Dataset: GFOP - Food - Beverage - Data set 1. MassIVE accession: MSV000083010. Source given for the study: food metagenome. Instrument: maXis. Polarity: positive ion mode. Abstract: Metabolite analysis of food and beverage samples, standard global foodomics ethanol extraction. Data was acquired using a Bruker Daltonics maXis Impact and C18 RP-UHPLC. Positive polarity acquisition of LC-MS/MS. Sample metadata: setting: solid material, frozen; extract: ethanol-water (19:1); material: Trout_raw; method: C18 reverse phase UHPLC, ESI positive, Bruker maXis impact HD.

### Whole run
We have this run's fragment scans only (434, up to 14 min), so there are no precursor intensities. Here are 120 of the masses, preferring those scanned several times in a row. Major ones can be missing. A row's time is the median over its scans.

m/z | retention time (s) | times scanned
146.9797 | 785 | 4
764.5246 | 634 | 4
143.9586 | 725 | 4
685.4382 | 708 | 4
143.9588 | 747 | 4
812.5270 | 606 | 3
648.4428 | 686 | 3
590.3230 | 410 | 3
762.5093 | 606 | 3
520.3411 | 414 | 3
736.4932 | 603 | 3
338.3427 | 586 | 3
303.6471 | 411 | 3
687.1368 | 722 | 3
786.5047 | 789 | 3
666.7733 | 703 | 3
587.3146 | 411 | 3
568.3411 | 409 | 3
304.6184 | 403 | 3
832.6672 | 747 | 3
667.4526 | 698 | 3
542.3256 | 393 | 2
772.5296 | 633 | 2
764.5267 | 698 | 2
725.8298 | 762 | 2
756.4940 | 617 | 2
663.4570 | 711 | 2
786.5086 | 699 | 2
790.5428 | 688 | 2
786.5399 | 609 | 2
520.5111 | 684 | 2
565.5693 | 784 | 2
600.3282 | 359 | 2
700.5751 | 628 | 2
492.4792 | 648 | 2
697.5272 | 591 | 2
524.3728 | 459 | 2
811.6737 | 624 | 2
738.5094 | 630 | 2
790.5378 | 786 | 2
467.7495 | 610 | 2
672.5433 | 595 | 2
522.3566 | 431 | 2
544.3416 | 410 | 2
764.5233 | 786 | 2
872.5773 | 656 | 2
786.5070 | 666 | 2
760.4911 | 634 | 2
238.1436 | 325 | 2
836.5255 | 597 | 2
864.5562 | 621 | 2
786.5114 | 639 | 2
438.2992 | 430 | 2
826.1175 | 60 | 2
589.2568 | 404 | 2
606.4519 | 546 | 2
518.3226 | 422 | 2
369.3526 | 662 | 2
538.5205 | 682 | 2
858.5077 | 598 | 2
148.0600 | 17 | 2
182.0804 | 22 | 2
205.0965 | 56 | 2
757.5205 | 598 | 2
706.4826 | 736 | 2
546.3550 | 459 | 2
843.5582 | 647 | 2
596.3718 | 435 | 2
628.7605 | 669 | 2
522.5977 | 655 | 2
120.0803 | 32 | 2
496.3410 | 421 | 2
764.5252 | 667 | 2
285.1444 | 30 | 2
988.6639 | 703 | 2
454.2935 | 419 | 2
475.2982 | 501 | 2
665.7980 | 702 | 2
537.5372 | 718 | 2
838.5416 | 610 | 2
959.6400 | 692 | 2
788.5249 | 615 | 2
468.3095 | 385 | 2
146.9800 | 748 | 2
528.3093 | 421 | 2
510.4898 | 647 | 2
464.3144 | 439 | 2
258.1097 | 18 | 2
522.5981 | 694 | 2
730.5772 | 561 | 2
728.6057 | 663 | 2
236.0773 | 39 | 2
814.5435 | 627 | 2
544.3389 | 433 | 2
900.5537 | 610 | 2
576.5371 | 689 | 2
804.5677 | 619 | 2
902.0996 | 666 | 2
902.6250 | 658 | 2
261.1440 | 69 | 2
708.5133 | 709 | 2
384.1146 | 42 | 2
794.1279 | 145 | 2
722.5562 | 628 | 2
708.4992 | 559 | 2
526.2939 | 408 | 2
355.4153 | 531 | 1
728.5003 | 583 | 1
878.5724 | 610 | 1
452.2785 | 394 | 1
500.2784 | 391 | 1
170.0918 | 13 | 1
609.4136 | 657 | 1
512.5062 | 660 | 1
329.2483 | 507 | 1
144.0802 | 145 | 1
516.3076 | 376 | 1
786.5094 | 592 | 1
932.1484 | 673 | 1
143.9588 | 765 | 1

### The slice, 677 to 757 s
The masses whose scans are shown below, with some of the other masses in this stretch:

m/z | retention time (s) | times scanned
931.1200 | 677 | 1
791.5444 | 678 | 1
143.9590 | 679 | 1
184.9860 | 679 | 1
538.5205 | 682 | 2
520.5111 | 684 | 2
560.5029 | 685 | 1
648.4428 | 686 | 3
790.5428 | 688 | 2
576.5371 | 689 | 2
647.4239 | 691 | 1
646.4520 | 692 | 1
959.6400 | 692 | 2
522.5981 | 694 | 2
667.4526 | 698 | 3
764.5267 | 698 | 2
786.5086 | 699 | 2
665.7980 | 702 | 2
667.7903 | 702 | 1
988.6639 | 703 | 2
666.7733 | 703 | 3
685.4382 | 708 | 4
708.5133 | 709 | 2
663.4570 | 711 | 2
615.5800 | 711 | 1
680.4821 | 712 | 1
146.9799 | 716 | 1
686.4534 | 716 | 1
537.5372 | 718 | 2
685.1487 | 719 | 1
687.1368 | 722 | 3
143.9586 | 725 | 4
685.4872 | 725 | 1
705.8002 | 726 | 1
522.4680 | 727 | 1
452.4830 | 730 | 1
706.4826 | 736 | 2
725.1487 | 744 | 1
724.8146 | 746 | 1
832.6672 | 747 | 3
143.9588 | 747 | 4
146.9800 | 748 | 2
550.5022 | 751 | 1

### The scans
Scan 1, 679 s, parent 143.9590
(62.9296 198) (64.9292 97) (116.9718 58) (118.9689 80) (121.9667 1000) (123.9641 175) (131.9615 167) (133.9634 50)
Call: Likely inorganic or metal-containing ion. (p = 0.80)

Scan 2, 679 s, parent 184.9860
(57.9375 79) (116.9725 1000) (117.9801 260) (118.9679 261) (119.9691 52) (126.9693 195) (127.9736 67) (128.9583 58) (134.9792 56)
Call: Likely inorganic or metal-containing ion. (p = 0.80)

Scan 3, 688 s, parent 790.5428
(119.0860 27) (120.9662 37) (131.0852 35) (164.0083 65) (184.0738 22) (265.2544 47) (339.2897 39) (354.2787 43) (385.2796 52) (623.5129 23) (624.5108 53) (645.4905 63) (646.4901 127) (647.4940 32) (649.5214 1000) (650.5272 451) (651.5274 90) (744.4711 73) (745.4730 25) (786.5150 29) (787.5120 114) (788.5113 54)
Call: PE 40:7, C45H76NO8P, [M+H]+; phosphatidylethanolamine by its class-specific fragments. Only the total of carbons and double bonds is known.
Peak assignments:
265.2544 C18H33O+
646.4901 C39H69NO4P+ (C6H8O4 lost)
649.5214 C43H69O4+ (C2H8NO4P lost)

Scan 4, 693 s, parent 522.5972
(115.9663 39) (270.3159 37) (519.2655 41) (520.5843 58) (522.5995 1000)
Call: Ion formula C36H76N+; adduct and structure open.

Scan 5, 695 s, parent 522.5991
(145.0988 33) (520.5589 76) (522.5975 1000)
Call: Ion formula C36H76N+; adduct and structure open. A better scan would help confirm this.

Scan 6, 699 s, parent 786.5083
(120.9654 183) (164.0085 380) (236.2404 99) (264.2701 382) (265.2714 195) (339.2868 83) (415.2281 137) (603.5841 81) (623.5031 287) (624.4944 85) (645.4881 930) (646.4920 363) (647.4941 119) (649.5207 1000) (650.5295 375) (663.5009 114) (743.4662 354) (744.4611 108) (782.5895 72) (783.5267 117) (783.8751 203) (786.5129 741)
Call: Losses from the precursor: C3H6 to 744.4611, C2H8NO4P to 645.4881.

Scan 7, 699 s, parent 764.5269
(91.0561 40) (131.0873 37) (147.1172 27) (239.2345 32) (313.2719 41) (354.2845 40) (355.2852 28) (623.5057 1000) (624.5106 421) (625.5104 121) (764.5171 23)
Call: Lipid: PE 38:6 (C43H74NO8P, [M+H]+). Only the total of carbons and double bonds is known.
Peak assignments:
313.2719 C19H37O3+
623.5057 C41H67O4+ (C2H8NO4P lost)
764.5171 C43H75NO8P+ precursor

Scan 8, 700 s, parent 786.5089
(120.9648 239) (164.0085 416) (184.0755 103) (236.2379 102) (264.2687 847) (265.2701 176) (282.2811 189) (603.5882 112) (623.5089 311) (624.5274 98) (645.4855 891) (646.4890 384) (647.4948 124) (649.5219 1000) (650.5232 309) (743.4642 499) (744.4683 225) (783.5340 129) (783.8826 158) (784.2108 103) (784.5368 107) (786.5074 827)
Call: Comes out with scan 7, and together they fit one molecule, C43H74NO8P, as [M+H]+ there and [M+Na]+ here. That would make the ion C43H74NNaO8P+.
Peak assignments:
164.0085 C2H8NNaO4P+
236.2379 C16H30N+
264.2687 C18H34N+
282.2811 C18H36NO+
649.5219 C41H70NaO4+ (C2H4NO4P lost)
743.4642 C41H69NaO8P+ (C2H5N lost)
786.5074 C43H74NNaO8P+ precursor

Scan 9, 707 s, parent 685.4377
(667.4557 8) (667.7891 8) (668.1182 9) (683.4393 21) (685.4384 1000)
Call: Ion formula C42H63NaO4P+; adduct and structure open. Another ion of the same compound would help confirm this.

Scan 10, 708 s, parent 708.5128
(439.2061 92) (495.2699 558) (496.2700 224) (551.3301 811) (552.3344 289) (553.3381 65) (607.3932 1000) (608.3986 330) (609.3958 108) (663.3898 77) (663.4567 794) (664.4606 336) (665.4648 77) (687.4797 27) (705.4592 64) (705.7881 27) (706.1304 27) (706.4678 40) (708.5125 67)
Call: Tentative formulas, best first: C37H75NO9P+ 0.08. Losses from the precursor: C2H7N to 663.4567.

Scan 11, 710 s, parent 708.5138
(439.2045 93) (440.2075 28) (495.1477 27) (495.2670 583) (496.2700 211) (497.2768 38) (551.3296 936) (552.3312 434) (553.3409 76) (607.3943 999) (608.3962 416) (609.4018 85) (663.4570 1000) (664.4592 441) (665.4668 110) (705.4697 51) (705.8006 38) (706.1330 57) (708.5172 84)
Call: Tentative formulas, best first: C37H75NO9P+ 0.11. Losses from the precursor: C2H7N to 663.4570.

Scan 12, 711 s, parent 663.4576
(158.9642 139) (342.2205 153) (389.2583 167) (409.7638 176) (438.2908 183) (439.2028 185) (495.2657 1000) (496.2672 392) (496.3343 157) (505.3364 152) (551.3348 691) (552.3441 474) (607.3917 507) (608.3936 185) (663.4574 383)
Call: Ion formula C42H64O4P+; adduct and structure open. A better scan would help confirm this.

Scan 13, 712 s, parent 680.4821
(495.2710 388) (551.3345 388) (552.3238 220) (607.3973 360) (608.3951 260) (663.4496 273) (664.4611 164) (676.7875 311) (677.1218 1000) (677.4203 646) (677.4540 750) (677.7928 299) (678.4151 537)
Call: Tentative composition C42H67NO4P+. A better scan would help confirm this. Some main peaks are unassigned, so the spectrum may be mixed.

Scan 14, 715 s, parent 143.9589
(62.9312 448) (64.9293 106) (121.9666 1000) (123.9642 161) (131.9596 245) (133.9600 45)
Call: Likely inorganic or metal-containing ion. (p = 0.80)

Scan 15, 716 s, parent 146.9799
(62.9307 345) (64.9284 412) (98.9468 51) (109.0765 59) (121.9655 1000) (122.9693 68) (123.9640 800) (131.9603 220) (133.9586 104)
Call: Likely inorganic or metal-containing ion. (p = 0.80)

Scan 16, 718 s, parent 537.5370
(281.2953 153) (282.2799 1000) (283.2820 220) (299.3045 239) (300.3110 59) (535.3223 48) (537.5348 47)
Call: Tentatively N-[2-(hexadecanoylamino)ethyl]hexadecanamide, CCCCCCCCCCCCCCCC(=O)NCCNC(=O)CCCCCCCCCCCCCCC or a related isomer (C34H68N2O2, [M+H]+). (p = 0.68). Likely class: Fatty Acyls.
Peak assignments:
281.2953 C18H37N2+
282.2799 C18H36NO+
299.3045 C18H39N2O+
537.5348 C34H69N2O2+ precursor

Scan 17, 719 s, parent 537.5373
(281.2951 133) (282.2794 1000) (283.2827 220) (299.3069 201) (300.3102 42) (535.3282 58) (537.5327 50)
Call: Tentatively N-[2-(hexadecanoylamino)ethyl]hexadecanamide, CCCCCCCCCCCCCCCC(=O)NCCNC(=O)CCCCCCCCCCCCCCC or a related isomer (C34H68N2O2, [M+H]+). (p = 0.68). Likely class: Fatty Acyls.
Peak assignments:
281.2951 C18H37N2+
282.2794 C18H36NO+
299.3069 C18H39N2O+
537.5327 C34H69N2O2+ precursor

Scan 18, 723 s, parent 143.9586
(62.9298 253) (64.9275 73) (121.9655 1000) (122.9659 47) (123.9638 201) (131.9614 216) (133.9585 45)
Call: Likely inorganic or metal-containing ion. (p = 0.80)

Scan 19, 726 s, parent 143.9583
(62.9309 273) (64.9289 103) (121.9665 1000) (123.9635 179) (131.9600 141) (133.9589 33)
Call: Likely inorganic or metal-containing ion. (p = 0.80)

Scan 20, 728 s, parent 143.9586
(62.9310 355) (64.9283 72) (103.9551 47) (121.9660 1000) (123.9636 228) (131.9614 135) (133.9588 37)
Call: Likely inorganic or metal-containing ion. (p = 0.80)

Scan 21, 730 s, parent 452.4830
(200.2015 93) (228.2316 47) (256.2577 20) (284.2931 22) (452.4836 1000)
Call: Tentative composition C30H62NO+. A better scan would help confirm this. (p = 0.79).
Peak assignments:
200.2015 C12H26NO+
228.2316 C14H30NO+
284.2931 C18H38NO+ (C12H24 lost)
452.4836 C30H62NO+ precursor
Chance of each structure for C30H61NO [M+H]+:
0.29 N-octadecyldodecanamide, CCCCCCCCCCCCCCCCCCNC(=O)CCCCCCCCCCC
0.07 2-decyl-3-methylnonadecanamide, CCCCCCCCCCCCCCCCC(C)C(CCCCCCCCCC)C(N)=O
0.06 N-hexadecyltetradecanamide, CCCCCCCCCCCCCCCCNC(=O)CCCCCCCCCCCCC
0.03 N-tetradecylhexadecanamide, CCCCCCCCCCCCCCCC(=O)NCCCCCCCCCCCCCC
0.55 other

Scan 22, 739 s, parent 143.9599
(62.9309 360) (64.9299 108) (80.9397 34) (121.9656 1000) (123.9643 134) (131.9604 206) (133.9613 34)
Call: Likely inorganic or metal-containing ion. (p = 0.80)

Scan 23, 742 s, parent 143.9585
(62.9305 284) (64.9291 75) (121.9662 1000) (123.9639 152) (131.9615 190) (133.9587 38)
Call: Likely inorganic or metal-containing ion. (p = 0.80)

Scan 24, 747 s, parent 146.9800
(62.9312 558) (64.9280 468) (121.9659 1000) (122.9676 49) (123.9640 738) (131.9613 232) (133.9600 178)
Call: Likely inorganic or metal-containing ion. (p = 0.80)

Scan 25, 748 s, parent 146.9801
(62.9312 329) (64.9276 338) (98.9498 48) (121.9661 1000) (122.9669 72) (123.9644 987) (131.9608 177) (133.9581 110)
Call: Likely inorganic or metal-containing ion. (p = 0.80)

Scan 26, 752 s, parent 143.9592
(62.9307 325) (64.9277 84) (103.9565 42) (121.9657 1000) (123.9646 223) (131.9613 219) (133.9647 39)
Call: Likely inorganic or metal-containing ion. (p = 0.80)

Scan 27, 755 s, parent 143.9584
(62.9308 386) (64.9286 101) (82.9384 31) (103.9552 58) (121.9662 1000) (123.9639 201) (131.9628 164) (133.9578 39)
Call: Likely inorganic or metal-containing ion. (p = 0.80)

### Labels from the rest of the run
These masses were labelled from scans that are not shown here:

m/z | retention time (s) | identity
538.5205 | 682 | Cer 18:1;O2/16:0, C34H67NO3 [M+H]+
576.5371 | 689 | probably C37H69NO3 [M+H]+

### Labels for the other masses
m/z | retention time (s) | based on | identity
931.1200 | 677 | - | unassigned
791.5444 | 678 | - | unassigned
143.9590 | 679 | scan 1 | probably an inorganic or metal-containing ion
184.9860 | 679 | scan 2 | probably an inorganic or metal-containing ion
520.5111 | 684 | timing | probably [M+H-H2O]+ of the molecule that gives 538.5205 (Cer 18:1;O2/16:0)
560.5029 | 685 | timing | probably [M+Na]+ of the molecule that gives 538.5205 (Cer 18:1;O2/16:0)
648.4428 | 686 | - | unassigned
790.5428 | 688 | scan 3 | PE 40:7, C45H76NO8P [M+H]+
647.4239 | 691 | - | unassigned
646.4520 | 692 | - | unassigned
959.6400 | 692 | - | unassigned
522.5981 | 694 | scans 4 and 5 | probably C36H76N+
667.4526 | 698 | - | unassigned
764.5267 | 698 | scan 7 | PE 38:6, C43H74NO8P [M+H]+
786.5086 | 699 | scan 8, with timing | probably [M+Na]+ of the molecule that gives 764.5267 (PE 38:6)
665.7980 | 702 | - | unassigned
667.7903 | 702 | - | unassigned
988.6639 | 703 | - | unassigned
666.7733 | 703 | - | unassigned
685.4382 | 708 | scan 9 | probably C42H63NaO4P+
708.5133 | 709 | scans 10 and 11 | unassigned
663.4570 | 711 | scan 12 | probably C42H64O4P+
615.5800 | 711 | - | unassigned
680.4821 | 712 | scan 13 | tentatively C42H67NO4P+ (the spectrum may be mixed)
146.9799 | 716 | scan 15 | probably an inorganic or metal-containing ion
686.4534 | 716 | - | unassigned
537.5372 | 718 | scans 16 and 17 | tentatively N-[2-(hexadecanoylamino)ethyl]hexadecanamide or an isomer, C34H68N2O2 [M+H]+, usually a lab contaminant
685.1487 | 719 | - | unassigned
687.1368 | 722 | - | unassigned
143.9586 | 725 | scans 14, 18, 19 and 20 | probably an inorganic or metal-containing ion
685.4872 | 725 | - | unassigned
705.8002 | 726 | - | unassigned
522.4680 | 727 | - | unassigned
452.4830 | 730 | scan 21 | tentatively C30H62NO+
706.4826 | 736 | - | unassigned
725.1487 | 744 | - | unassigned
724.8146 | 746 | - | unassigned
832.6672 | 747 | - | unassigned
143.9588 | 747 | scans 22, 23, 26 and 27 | probably an inorganic or metal-containing ion
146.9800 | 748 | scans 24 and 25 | probably an inorganic or metal-containing ion
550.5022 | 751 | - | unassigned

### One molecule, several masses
- At 682 s, 3 masses probably come from one molecule, Cer 18:1;O2/16:0 (C34H67NO3): 538.5205 [M+H]+, 560.5029 [M+Na]+ and 520.5111 [M+H-H2O]+.
- At 698 s, 2 masses probably come from one molecule, PE 38:6 (C43H74NO8P): 764.5267 [M+H]+ and 786.5086 [M+Na]+.